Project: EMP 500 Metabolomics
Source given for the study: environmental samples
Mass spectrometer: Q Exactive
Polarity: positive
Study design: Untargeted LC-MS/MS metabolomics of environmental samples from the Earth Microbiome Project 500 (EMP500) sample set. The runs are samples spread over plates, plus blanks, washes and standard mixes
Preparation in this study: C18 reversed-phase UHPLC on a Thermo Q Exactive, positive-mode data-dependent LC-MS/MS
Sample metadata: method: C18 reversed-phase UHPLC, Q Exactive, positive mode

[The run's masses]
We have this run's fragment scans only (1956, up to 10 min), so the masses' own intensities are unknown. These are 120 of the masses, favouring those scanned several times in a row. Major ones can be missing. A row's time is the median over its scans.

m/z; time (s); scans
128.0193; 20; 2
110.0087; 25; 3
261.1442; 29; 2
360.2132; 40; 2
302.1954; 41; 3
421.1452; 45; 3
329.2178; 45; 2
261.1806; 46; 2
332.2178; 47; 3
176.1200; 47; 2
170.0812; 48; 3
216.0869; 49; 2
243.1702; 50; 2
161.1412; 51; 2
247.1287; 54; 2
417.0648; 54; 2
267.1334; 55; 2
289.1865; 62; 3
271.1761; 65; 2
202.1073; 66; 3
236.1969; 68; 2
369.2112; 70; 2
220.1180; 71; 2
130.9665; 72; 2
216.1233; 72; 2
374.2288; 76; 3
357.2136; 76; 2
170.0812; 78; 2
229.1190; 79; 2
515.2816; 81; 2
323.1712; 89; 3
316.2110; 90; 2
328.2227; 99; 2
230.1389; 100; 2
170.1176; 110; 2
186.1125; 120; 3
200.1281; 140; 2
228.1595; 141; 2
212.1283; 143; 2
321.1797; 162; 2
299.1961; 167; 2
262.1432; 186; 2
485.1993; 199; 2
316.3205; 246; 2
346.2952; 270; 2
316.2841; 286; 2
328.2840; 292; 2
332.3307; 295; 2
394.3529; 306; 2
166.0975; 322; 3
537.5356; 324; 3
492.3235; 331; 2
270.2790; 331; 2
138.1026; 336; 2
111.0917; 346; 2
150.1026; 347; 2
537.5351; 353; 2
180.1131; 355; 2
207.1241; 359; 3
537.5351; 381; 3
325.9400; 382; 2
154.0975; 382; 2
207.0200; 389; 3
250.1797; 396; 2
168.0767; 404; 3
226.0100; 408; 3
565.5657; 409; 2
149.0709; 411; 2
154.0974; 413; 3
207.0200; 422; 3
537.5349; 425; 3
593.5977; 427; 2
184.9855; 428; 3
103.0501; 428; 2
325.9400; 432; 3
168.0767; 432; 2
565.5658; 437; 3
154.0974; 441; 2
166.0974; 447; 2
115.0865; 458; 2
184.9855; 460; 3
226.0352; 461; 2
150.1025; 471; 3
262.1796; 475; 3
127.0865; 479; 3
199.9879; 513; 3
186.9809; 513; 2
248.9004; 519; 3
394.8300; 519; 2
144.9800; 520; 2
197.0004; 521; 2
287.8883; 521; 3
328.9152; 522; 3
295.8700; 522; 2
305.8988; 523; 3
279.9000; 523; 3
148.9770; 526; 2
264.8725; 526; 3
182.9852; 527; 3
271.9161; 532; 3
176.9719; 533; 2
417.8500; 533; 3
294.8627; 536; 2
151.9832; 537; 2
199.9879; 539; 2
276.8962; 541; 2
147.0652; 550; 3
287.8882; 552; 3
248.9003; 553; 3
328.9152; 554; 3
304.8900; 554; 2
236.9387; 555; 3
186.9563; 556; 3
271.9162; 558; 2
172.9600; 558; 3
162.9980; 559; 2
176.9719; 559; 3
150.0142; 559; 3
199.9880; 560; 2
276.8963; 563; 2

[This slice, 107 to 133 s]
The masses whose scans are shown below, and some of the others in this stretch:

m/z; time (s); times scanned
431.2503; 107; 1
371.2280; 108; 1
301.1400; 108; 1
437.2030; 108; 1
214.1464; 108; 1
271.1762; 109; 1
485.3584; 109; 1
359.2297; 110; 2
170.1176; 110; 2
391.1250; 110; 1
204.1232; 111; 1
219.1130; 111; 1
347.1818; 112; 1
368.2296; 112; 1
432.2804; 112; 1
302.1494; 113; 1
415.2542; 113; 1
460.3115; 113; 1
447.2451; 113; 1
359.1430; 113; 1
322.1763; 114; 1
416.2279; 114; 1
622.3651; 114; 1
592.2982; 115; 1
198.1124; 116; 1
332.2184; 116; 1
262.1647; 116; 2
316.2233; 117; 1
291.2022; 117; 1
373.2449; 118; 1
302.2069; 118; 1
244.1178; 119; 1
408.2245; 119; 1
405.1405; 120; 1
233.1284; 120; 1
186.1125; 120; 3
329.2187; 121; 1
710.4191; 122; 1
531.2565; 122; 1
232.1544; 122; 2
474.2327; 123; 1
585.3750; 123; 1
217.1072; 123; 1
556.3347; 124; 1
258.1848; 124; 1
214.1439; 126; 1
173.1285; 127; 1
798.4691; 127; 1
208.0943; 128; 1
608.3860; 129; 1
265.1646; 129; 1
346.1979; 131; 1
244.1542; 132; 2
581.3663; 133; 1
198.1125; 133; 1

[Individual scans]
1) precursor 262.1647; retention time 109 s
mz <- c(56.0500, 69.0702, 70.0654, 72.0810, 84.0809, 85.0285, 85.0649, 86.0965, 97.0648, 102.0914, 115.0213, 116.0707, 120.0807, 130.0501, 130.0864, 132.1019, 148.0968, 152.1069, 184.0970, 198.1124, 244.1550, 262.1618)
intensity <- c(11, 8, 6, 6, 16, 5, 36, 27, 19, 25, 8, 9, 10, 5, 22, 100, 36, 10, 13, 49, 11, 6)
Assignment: C12H24NO5+; most likely C12H23NO5 as [M+H]+. No structure assigned. Estimated probability 0.97. Likely class: Carboxylic acids and derivatives.
Peaks:
56.0500 = C3H6N+
69.0702 = C5H9+
70.0654 = C4H8N+
72.0810 = C4H10N+
84.0809 = C5H10N+
85.0285 = C4H5O2+
85.0649 = C5H9O+
86.0965 = C5H12N+
97.0648 = C6H9O+
102.0914 = C5H12NO+
116.0707 = C5H10NO2+
120.0807 = C8H10N+
130.0501 = C5H8NO3+
130.0864 = C6H12NO2+
132.1019 = C6H14NO2+
148.0968 = C6H14NO3+
152.1069 = C9H14NO+
184.0970 = C9H14NO3+
198.1124 = C10H16NO3+
244.1550 = C12H22NO4+ (loss of H2O)

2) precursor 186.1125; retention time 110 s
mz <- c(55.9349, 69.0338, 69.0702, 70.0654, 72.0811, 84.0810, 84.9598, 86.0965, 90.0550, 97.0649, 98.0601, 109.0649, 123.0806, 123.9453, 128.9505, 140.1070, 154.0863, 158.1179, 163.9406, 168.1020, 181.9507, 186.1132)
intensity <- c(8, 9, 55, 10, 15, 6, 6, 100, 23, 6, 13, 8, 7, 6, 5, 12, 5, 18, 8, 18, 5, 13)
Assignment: Ion formula C9H16NO3+; adduct and structure open. Estimated probability 0.99.
Peaks:
69.0338 = C4H5O+
69.0702 = C5H9+
70.0654 = C4H8N+
72.0811 = C4H10N+
84.0810 = C5H10N+
86.0965 = C5H12N+
90.0550 = C3H8NO2+ (loss of C6H8O)
97.0649 = C6H9O+ (loss of C3H7NO2)
98.0601 = C5H8NO+ (loss of C4H8O2)
109.0649 = C7H9O+ (loss of C2H7NO2)
123.0806 = C8H11O+ (loss of CH5NO2)
140.1070 = C8H14NO+ (loss of CH2O2)
154.0863 = C8H12NO2+ (loss of CH4O)
158.1179 = C8H16NO2+ (loss of CO)
168.1020 = C9H14NO2+ (loss of H2O)
186.1132 = C9H16NO3+ (precursor)

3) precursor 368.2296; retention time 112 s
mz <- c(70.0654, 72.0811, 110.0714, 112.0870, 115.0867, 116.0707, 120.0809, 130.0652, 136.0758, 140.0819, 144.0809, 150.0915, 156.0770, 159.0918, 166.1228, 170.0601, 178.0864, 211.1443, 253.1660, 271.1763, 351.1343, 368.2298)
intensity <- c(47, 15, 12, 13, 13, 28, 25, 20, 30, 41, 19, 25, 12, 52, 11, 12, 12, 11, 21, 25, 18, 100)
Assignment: Low-mass fragments fit 166.1228 C10H16NO+, 159.0918 C10H11N2+, 150.0915 C9H12NO+, 144.0809 C10H10N+, 140.0819 C6H10N3O+, 136.0758 C8H10NO+, 130.0652 C9H8N+, 120.0809 C8H10N+, 116.0707 C5H10NO2+, 115.0867 C5H11N2O+, 112.0870 C5H10N3+, 110.0714 C5H8N3+, 72.0811 C4H10N+, 70.0654 C4H8N+. Candidate ion formulas, none certain: C17H30N5O4+, score 0.22. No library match.

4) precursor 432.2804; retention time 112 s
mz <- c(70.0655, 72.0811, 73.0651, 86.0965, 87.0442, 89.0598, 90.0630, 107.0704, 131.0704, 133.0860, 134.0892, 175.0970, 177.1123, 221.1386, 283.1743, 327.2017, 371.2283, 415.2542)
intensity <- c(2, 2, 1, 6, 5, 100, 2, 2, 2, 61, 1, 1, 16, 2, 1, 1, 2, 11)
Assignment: [M+NH4]+ of C18H38O10, probably Nonaethylene glycol, OCCOCCOCCOCCOCCOCCOCCOCCOCCO. Estimated probability 0.88. Likely class: Organooxygen compounds.
Candidates for C18H38O10 [M+NH4]+, with the chance of each:
Nonaethylene glycol, OCCOCCOCCOCCOCCOCCOCCOCCOCCO: 88%
not listed: 12%
Peaks:
87.0442 = C4H7O2+
89.0598 = C4H9O2+ from *CCOCCO
133.0860 = C6H13O3+ from *CCOCCOCCO
177.1123 = C8H17O4+ from *CCOCCOCCOCCO
415.2542 = C18H39O10+ (loss of NH3)

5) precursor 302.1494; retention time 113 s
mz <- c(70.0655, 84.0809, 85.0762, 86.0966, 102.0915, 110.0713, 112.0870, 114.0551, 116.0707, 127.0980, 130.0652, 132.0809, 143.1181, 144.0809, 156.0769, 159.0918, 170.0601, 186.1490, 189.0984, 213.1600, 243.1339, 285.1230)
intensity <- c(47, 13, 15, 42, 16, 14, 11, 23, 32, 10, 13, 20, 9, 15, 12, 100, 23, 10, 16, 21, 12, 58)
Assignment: Likely trp-pro, NC(Cc1c[nH]c2ccccc12)C(=O)N1CCCC1C(=O)O or a close isomer (C16H19N3O3, [M+H]+). Estimated probability 0.75. Likely class: Carboxylic acids and derivatives.
Peaks:
70.0655 = C4H8N+
84.0809 = C5H10N+
85.0762 = C4H9N2+
86.0966 = C5H12N+
102.0915 = C5H12NO+
110.0713 = C5H8N3+
112.0870 = C5H10N3+
114.0551 = C5H8NO2+
116.0707 = C5H10NO2+
130.0652 = C9H8N+
132.0809 = C9H10N+
143.1181 = C7H15N2O+
144.0809 = C10H10N+
156.0769 = C6H10N3O2+
159.0918 = C10H11N2+
170.0601 = C11H8NO+
285.1230 = C16H17N2O3+ (loss of NH3)

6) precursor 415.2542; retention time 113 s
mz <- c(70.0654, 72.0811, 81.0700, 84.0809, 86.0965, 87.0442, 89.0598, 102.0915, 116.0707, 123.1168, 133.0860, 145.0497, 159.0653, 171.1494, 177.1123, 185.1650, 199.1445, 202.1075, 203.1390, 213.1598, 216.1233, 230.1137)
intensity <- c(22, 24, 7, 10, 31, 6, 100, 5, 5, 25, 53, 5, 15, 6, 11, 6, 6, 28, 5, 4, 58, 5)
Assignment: Comes out with scan 4, and the two masses fit one molecule, C18H38O10, as [M+NH4]+ there and [M+H]+ here. From this scan alone: Low-mass fragments fit 171.1494 C9H19N2O+, 133.0860 C6H13O3+, 123.1168 C9H15+, 116.0707 C5H10NO2+, 102.0915 C5H12NO+, 89.0598 C4H9O2+, 87.0442 C4H7O2+, 86.0965 C5H12N+, 84.0809 C5H10N+, 81.0700 C6H9+, 72.0811 C4H10N+, 70.0654 C4H8N+. Candidate ion formulas, none certain: C19H35N4O6+, score 0.12. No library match.

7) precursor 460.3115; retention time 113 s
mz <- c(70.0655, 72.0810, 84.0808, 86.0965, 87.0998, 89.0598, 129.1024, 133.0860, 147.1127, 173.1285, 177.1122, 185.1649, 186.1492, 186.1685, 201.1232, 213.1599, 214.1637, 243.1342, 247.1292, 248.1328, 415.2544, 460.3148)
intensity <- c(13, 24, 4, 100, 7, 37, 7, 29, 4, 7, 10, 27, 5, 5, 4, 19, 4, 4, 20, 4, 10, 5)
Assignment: Tentative composition C20H46NO10+. Estimated probability 0.75. Likely class: Organooxygen compounds. A better scan would help confirm this.
Peaks:
89.0598 = C4H9O2+
133.0860 = C6H13O3+
177.1122 = C8H17O4+
186.1492 = C10H20NO2+
415.2544 = C18H39O10+ (loss of C2H7N)
460.3148 = C20H46NO10+ (precursor)

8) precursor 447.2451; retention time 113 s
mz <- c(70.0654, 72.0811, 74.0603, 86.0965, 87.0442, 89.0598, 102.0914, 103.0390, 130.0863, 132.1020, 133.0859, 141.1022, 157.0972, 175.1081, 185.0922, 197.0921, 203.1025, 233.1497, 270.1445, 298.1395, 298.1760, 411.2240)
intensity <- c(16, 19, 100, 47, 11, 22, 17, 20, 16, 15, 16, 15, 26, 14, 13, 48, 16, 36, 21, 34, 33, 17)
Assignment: Tentative composition C19H35N4O8+. Estimated probability 0.66.
Peaks:
70.0654 = C4H8N+
72.0811 = C4H10N+
74.0603 = C3H8NO+
86.0965 = C5H12N+
87.0442 = C4H7O2+
89.0598 = C4H9O2+
102.0914 = C5H12NO+
103.0390 = C4H7O3+
130.0863 = C6H12NO2+
132.1020 = C6H14NO2+
133.0859 = C6H13O3+
141.1022 = C7H13N2O+
157.0972 = C7H13N2O2+
175.1081 = C7H15N2O3+
185.0922 = C8H13N2O3+
197.0921 = C9H13N2O3+
203.1025 = C8H15N2O4+
233.1497 = C10H21N2O4+
270.1445 = C12H20N3O4+
298.1395 = C13H20N3O5+
298.1760 = C14H24N3O4+
411.2240 = C19H31N4O6+ (loss of 2 H2O)

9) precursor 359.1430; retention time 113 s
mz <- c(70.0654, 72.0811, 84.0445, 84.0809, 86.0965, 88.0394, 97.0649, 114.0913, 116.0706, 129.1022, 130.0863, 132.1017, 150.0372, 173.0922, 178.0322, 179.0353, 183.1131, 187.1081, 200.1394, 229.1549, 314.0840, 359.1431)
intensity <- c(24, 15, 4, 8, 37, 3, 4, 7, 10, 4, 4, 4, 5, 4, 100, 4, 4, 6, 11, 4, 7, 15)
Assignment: C19H23N2O3S+; most likely C19H22N2O3S as [M+H]+. No structure assigned. Estimated probability 0.88.
Candidates for C19H22N2O3S [M+H]+, with the chance of each:
Deacetyl-O-demethyldiltiazem, CN(C)CCN1C(=O)C(O)C(c2ccc(O)cc2)Sc2ccccc21: 43%
Dimethoxanate, CN(C)CCOCCOC(=O)N1c2ccccc2Sc2ccccc21: 5%
not listed: 52%
Peaks:
70.0654 = C4H8N+
72.0811 = C4H10N+
84.0809 = C5H10N+
86.0965 = C5H12N+
97.0649 = C6H9O+
114.0913 = C6H12NO+
116.0706 = C5H10NO2+
150.0372 = C8H8NS+
178.0322 = C9H8NOS+
187.1081 = C8H15N2O3+
314.0840 = C17H16NO3S+ (loss of C2H7N)
359.1431 = C19H23N2O3S+ (precursor)

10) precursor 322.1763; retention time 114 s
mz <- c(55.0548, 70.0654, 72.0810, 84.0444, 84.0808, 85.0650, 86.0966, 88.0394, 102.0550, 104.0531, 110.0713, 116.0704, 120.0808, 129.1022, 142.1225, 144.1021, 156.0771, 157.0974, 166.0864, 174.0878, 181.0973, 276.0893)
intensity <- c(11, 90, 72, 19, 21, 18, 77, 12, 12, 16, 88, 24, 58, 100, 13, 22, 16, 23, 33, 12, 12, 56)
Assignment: Tentative composition C16H24N3O4+. Estimated probability 0.59.
Peaks:
55.0548 = C4H7+
70.0654 = C4H8N+
72.0810 = C4H10N+
84.0444 = C4H6NO+
84.0808 = C5H10N+
85.0650 = C5H9O+
86.0966 = C5H12N+
88.0394 = C3H6NO2+
102.0550 = C4H8NO2+
110.0713 = C5H8N3+
116.0704 = C5H10NO2+
120.0808 = C8H10N+
129.1022 = C6H13N2O+
142.1225 = C8H16NO+
144.1021 = C7H14NO2+
156.0771 = C6H10N3O2+
157.0974 = C7H13N2O2+
166.0864 = C9H12NO2+
174.0878 = C6H12N3O3+
181.0973 = C9H13N2O2+

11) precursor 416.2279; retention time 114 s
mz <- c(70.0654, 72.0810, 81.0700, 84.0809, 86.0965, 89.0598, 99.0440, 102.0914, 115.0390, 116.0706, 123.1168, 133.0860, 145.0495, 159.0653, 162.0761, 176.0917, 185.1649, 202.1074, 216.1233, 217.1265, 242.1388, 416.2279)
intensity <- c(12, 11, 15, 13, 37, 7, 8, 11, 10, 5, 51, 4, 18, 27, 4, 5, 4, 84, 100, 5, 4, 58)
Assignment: C20H34NO8+; most likely C20H33NO8 as [M+H]+. No structure assigned. A better scan would help confirm this. Estimated probability 0.85.
Peaks:
70.0654 = C4H8N+
72.0810 = C4H10N+
81.0700 = C6H9+
84.0809 = C5H10N+
86.0965 = C5H12N+
89.0598 = C4H9O2+
99.0440 = C5H7O2+
102.0914 = C5H12NO+
115.0390 = C5H7O3+
116.0706 = C5H10NO2+
123.1168 = C9H15+
145.0495 = C6H9O4+
159.0653 = C7H11O4+
176.0917 = C7H14NO4+
202.1074 = C9H16NO4+
216.1233 = C10H18NO4+
416.2279 = C20H34NO8+ (precursor)

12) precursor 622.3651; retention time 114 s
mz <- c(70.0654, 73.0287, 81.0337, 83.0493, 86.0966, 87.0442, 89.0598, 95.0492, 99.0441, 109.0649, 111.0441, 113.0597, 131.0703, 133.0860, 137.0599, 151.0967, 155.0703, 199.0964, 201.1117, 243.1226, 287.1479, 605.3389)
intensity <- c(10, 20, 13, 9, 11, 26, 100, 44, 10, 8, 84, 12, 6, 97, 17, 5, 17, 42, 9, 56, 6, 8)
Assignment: Low-mass fragments fit 133.0860 C6H13O3+, 131.0703 C6H11O3+, 111.0441 C6H7O2+, 109.0649 C7H9O+, 95.0492 C6H7O+, 89.0598 C4H9O2+, 87.0442 C4H7O2+, 86.0966 C5H12N+, 83.0493 C5H7O+, 81.0337 C5H5O+, 73.0287 C3H5O2+, 70.0654 C4H8N+. Candidate ion formulas, none certain: C26H56NO15+, score 0.29. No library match.

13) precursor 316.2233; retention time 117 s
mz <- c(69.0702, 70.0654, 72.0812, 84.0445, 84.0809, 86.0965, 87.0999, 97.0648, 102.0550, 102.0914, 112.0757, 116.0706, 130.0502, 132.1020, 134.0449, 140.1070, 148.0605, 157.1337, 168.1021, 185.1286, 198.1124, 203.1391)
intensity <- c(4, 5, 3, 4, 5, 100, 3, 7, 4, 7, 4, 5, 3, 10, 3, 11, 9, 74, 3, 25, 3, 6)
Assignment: C15H30N3O4+; most likely C15H29N3O4 as [M+H]+. No structure assigned. Estimated probability 0.96.
Candidates for C15H29N3O4 [M+H]+, with the chance of each:
Ala-Ile-Ile, CCC(C)C(NC(=O)C(NC(=O)C(C)N)C(C)CC)C(=O)O: 8%
Ala-Ile-Leu, CCC(C)C(NC(=O)C(C)N)C(=O)NC(CC(C)C)C(=O)O: 6%
Ala-Leu-Ile, CCC(C)C(NC(=O)C(CC(C)C)NC(=O)C(C)N)C(=O)O: 5%
Ala-Leu-Leu, CC(C)CC(NC(=O)C(CC(C)C)NC(=O)C(C)N)C(=O)O: 3%
not listed: 78%
Peaks:
69.0702 = C5H9+
70.0654 = C4H8N+
84.0809 = C5H10N+
86.0965 = C5H12N+
97.0648 = C6H9O+
102.0914 = C5H12NO+
112.0757 = C6H10NO+
116.0706 = C5H10NO2+
132.1020 = C6H14NO2+
140.1070 = C8H14NO+
148.0605 = C5H10NO4+
157.1337 = C8H17N2O+
185.1286 = C9H17N2O2+
203.1391 = C9H19N2O3+

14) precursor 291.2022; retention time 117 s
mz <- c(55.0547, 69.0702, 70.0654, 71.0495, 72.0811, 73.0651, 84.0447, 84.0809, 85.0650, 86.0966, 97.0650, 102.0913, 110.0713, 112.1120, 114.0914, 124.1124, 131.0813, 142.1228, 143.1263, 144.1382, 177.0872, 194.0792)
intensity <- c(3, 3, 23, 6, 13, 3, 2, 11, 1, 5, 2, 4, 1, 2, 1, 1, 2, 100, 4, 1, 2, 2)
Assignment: Low-mass fragments fit 142.1228 C8H16NO+, 84.0809 C5H10N+, 72.0811 C4H10N+, 71.0495 C4H7O+, 70.0654 C4H8N+. Candidate ion formulas, none certain: C12H27N4O4+, score 0.23. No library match.

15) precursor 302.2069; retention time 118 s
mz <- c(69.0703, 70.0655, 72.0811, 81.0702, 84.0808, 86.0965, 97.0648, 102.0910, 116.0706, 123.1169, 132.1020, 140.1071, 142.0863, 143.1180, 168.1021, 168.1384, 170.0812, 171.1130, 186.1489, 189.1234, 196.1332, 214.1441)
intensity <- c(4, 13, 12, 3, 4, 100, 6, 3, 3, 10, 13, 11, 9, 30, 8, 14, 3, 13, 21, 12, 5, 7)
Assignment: C14H28N3O4+; most likely C14H27N3O4 as [M+H]+. No structure assigned. Estimated probability 0.95.
Peaks:
69.0703 = C5H9+
70.0655 = C4H8N+
72.0811 = C4H10N+
84.0808 = C5H10N+
86.0965 = C5H12N+
97.0648 = C6H9O+
123.1169 = C9H15+
132.1020 = C6H14NO2+
140.1071 = C8H14NO+
142.0863 = C7H12NO2+
143.1180 = C7H15N2O+
168.1021 = C9H14NO2+
168.1384 = C10H18NO+
171.1130 = C8H15N2O2+
186.1489 = C10H20NO2+
189.1234 = C8H17N2O3+
196.1332 = C11H18NO2+
214.1441 = C11H20NO3+ (loss of C3H8N2O)

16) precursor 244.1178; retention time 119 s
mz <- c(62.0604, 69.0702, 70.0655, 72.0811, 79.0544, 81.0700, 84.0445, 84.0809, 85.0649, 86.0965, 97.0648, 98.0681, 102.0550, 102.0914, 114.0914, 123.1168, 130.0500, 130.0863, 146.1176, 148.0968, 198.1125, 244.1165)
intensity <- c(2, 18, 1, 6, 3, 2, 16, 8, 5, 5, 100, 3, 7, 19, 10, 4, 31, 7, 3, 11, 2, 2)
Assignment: C11H18NO5+; most likely C11H17NO5 as [M+H]+. No structure assigned. Estimated probability 0.99. Likely class: Carboxylic acids and derivatives.
Peaks:
69.0702 = C5H9+
72.0811 = C4H10N+
84.0445 = C4H6NO+
84.0809 = C5H10N+
85.0649 = C5H9O+
86.0965 = C5H12N+
97.0648 = C6H9O+
102.0550 = C4H8NO2+
102.0914 = C5H12NO+
114.0914 = C6H12NO+
123.1168 = C9H15+
130.0500 = C5H8NO3+
130.0863 = C6H12NO2+
148.0968 = C6H14NO3+ (loss of C5H4O2)
244.1165 = C11H18NO5+ (precursor)

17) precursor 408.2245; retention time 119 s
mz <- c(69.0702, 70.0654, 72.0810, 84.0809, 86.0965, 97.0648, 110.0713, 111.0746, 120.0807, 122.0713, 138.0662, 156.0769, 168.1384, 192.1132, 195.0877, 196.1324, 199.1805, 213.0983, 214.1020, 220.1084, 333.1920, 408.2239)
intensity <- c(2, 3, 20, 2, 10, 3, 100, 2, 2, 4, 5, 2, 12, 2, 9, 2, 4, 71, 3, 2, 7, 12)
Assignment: C19H30N5O5+; most likely C19H29N5O5 as [M+H]+. No structure assigned. Estimated probability 0.99. Likely class: Polypeptides.
Candidates for C19H29N5O5 [M+H]+, with the chance of each:
CCCC=CC(=O)NC(C(=O)NC(Cc1cnc[nH]1)C(=O)NCC(=O)O)C(C)C (in silico): 14%
not listed: 86%
Peaks:
72.0810 = C4H10N+
86.0965 = C5H12N+
110.0713 = C5H8N3+
122.0713 = C6H8N3+
138.0662 = C6H8N3O+
168.1384 = C10H18NO+
195.0877 = C8H11N4O2+
213.0983 = C8H13N4O3+
333.1920 = C17H25N4O3+ (loss of C2H5NO2)
408.2239 = C19H30N5O5+ (precursor)

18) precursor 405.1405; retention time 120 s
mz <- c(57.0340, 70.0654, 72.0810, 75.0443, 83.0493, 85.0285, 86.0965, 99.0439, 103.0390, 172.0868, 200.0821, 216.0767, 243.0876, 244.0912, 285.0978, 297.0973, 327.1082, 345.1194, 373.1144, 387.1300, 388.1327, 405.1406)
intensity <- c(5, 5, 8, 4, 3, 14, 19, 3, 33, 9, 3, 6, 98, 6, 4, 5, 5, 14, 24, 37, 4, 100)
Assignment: C18H21N4O7+; most likely C18H20N4O7 as [M+H]+. No structure assigned. Estimated probability 0.96. Likely class: Pteridines and derivatives.
Candidates for C18H20N4O7 [M+H]+, with the chance of each:
COC(=O)C(O)C(O)C(O)Cn1c2nc(=O)[nH]c(=O)c-2nc2cc(C)c(C)cc21 (in silico): 15%
Cc1cc2nc3c(=O)[nH]c(=O)nc-3n(CC(O)C(O)C(O)C(O)C=O)c2cc1C: 10%
not listed: 75%
Peaks:
57.0340 = C3H5O+
70.0654 = C4H8N+
72.0810 = C4H10N+
75.0443 = C3H7O2+
85.0285 = C4H5O2+
86.0965 = C5H12N+
103.0390 = C4H7O3+
172.0868 = C10H10N3+
216.0767 = C11H10N3O2+
243.0876 = C12H11N4O2+
327.1082 = C16H15N4O4+ (loss of C2H6O3)
345.1194 = C16H17N4O5+ (loss of C2H4O2)
373.1144 = C17H17N4O6+ (loss of CH4O)
387.1300 = C18H19N4O6+ (loss of H2O)
405.1406 = C18H21N4O7+ (precursor)

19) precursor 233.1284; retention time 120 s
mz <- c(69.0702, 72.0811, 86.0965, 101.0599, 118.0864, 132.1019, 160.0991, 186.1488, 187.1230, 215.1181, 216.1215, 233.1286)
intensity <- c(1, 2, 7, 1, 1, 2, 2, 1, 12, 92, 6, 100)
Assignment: Ion formula C13H17N2O2+; adduct and structure open. Estimated probability 1.00.
Peaks:
86.0965 = C5H12N+
187.1230 = C12H15N2+ (loss of CH2O2)
215.1181 = C13H15N2O+ (loss of H2O)
233.1286 = C13H17N2O2+ (precursor)

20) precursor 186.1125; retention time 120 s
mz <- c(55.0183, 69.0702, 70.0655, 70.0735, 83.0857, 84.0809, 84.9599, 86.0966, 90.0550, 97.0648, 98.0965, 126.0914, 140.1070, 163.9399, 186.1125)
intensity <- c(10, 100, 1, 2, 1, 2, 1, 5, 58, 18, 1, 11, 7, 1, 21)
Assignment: Ion formula C9H16NO3+; adduct and structure open. Estimated probability 1.00. Likely class: Carboxylic acids and derivatives.
Peaks:
55.0183 = C3H3O+
69.0702 = C5H9+
86.0966 = C5H12N+
90.0550 = C3H8NO2+ (loss of C6H8O)
97.0648 = C6H9O+ (loss of C3H7NO2)
126.0914 = C7H12NO+ (loss of C2H4O2)
140.1070 = C8H14NO+ (loss of CH2O2)
186.1125 = C9H16NO3+ (precursor)

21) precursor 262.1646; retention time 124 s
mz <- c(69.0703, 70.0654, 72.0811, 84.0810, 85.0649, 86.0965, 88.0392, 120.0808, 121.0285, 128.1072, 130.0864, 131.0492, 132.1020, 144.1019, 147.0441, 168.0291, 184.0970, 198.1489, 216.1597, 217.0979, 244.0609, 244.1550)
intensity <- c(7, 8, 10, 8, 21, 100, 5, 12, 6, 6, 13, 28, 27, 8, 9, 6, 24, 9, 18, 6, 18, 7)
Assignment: C12H24NO5+; most likely C12H23NO5 as [M+H]+. No structure assigned. Estimated probability 0.99. Likely class: Carboxylic acids and derivatives.
Candidates for C12H23NO5 [M+H]+, with the chance of each:
CCC(C)C(NC(=O)C(O)C(C)(C)CO)C(=O)O (in silico): 9%
CCC(C)C(NC(=O)C(O)C(C)(O)CC)C(=O)O (in silico): 7%
CC(C)CC(NC(=O)C(O)C(C)(C)CO)C(=O)O: 6%
not listed: 78%
Peaks:
69.0703 = C5H9+
70.0654 = C4H8N+
72.0811 = C4H10N+
84.0810 = C5H10N+
85.0649 = C5H9O+
86.0965 = C5H12N+
88.0392 = C3H6NO2+
120.0808 = C8H10N+
121.0285 = C7H5O2+
128.1072 = C7H14NO+
130.0864 = C6H12NO2+
131.0492 = C9H7O+
132.1020 = C6H14NO2+
144.1019 = C7H14NO2+
184.0970 = C9H14NO3+
198.1489 = C11H20NO2+ (loss of CH2O2 + H2O)
216.1597 = C11H22NO3+ (loss of CH2O2)
244.1550 = C12H22NO4+ (loss of H2O)

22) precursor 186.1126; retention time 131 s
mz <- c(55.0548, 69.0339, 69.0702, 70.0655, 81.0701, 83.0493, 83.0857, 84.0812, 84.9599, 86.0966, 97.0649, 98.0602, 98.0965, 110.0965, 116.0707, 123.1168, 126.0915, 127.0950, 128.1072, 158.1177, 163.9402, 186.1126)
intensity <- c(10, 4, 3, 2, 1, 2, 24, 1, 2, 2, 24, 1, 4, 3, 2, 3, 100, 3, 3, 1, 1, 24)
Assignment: C9H16NO3+; most likely C9H15NO3 as [M+H]+. No structure assigned. Estimated probability 0.91.
Peaks:
55.0548 = C4H7+
69.0339 = C4H5O+
83.0857 = C6H11+
97.0649 = C6H9O+ (loss of C3H7NO2)
98.0965 = C6H12N+ (loss of C3H4O3)
126.0915 = C7H12NO+ (loss of C2H4O2)
186.1126 = C9H16NO3+ (precursor)

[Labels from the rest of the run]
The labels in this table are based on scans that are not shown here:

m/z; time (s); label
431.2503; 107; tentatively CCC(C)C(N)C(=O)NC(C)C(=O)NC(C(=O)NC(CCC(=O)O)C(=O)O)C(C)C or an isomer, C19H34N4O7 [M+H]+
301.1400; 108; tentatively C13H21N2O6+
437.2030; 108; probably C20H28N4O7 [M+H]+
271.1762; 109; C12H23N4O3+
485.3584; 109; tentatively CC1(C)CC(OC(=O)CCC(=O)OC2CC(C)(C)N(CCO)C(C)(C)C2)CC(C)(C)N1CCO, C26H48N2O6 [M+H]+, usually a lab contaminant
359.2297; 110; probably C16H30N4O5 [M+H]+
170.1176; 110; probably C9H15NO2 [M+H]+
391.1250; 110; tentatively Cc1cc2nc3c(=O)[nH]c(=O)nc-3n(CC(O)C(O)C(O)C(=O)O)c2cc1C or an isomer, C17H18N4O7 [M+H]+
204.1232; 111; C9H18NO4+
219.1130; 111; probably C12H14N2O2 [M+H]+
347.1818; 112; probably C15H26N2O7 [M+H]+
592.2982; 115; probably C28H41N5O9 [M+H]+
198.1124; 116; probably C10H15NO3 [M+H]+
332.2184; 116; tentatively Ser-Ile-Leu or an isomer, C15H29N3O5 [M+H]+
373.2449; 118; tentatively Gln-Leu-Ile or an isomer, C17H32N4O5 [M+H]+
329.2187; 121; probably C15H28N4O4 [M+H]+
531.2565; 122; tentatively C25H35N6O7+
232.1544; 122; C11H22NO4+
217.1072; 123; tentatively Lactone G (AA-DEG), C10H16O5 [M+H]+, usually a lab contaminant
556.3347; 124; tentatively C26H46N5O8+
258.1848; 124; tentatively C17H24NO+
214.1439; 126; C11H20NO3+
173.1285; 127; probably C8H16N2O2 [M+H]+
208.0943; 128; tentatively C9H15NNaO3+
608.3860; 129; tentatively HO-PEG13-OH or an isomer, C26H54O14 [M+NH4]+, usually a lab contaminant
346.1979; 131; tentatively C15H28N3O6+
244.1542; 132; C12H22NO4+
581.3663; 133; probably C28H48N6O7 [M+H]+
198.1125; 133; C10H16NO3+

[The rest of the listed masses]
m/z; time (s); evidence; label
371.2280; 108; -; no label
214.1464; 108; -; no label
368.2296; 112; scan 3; no label
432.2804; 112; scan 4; likely Nonaethylene glycol, C18H38O10 [M+NH4]+, usually a lab contaminant
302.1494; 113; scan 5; likely trp-pro or an isomer, C16H19N3O3 [M+H]+
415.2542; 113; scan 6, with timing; probably [M+H]+ of the molecule that gives 432.2804 (likely Nonaethylene glycol), usually a lab contaminant
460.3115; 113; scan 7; tentatively C20H46NO10+
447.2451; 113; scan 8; tentatively C19H35N4O8+
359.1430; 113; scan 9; probably C19H22N2O3S [M+H]+
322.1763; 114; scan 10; tentatively C16H24N3O4+
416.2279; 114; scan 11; probably C20H33NO8 [M+H]+
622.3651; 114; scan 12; no label
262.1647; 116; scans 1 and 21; probably C12H23NO5 [M+H]+
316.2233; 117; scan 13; probably C15H29N3O4 [M+H]+
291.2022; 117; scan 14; no label
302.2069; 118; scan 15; probably C14H27N3O4 [M+H]+
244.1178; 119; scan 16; probably C11H17NO5 [M+H]+
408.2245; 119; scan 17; probably C19H29N5O5 [M+H]+
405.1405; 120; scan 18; probably C18H20N4O7 [M+H]+
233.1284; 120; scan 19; C13H17N2O2+
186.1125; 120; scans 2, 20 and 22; probably C9H15NO3 [M+H]+
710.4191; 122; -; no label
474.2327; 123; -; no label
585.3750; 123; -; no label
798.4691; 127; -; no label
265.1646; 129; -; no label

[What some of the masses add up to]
- At 112 s, 2 masses probably come from one molecule, likely Nonaethylene glycol (C18H38O10), usually a lab contaminant: 432.2804 [M+NH4]+ and 415.2542 [M+H]+.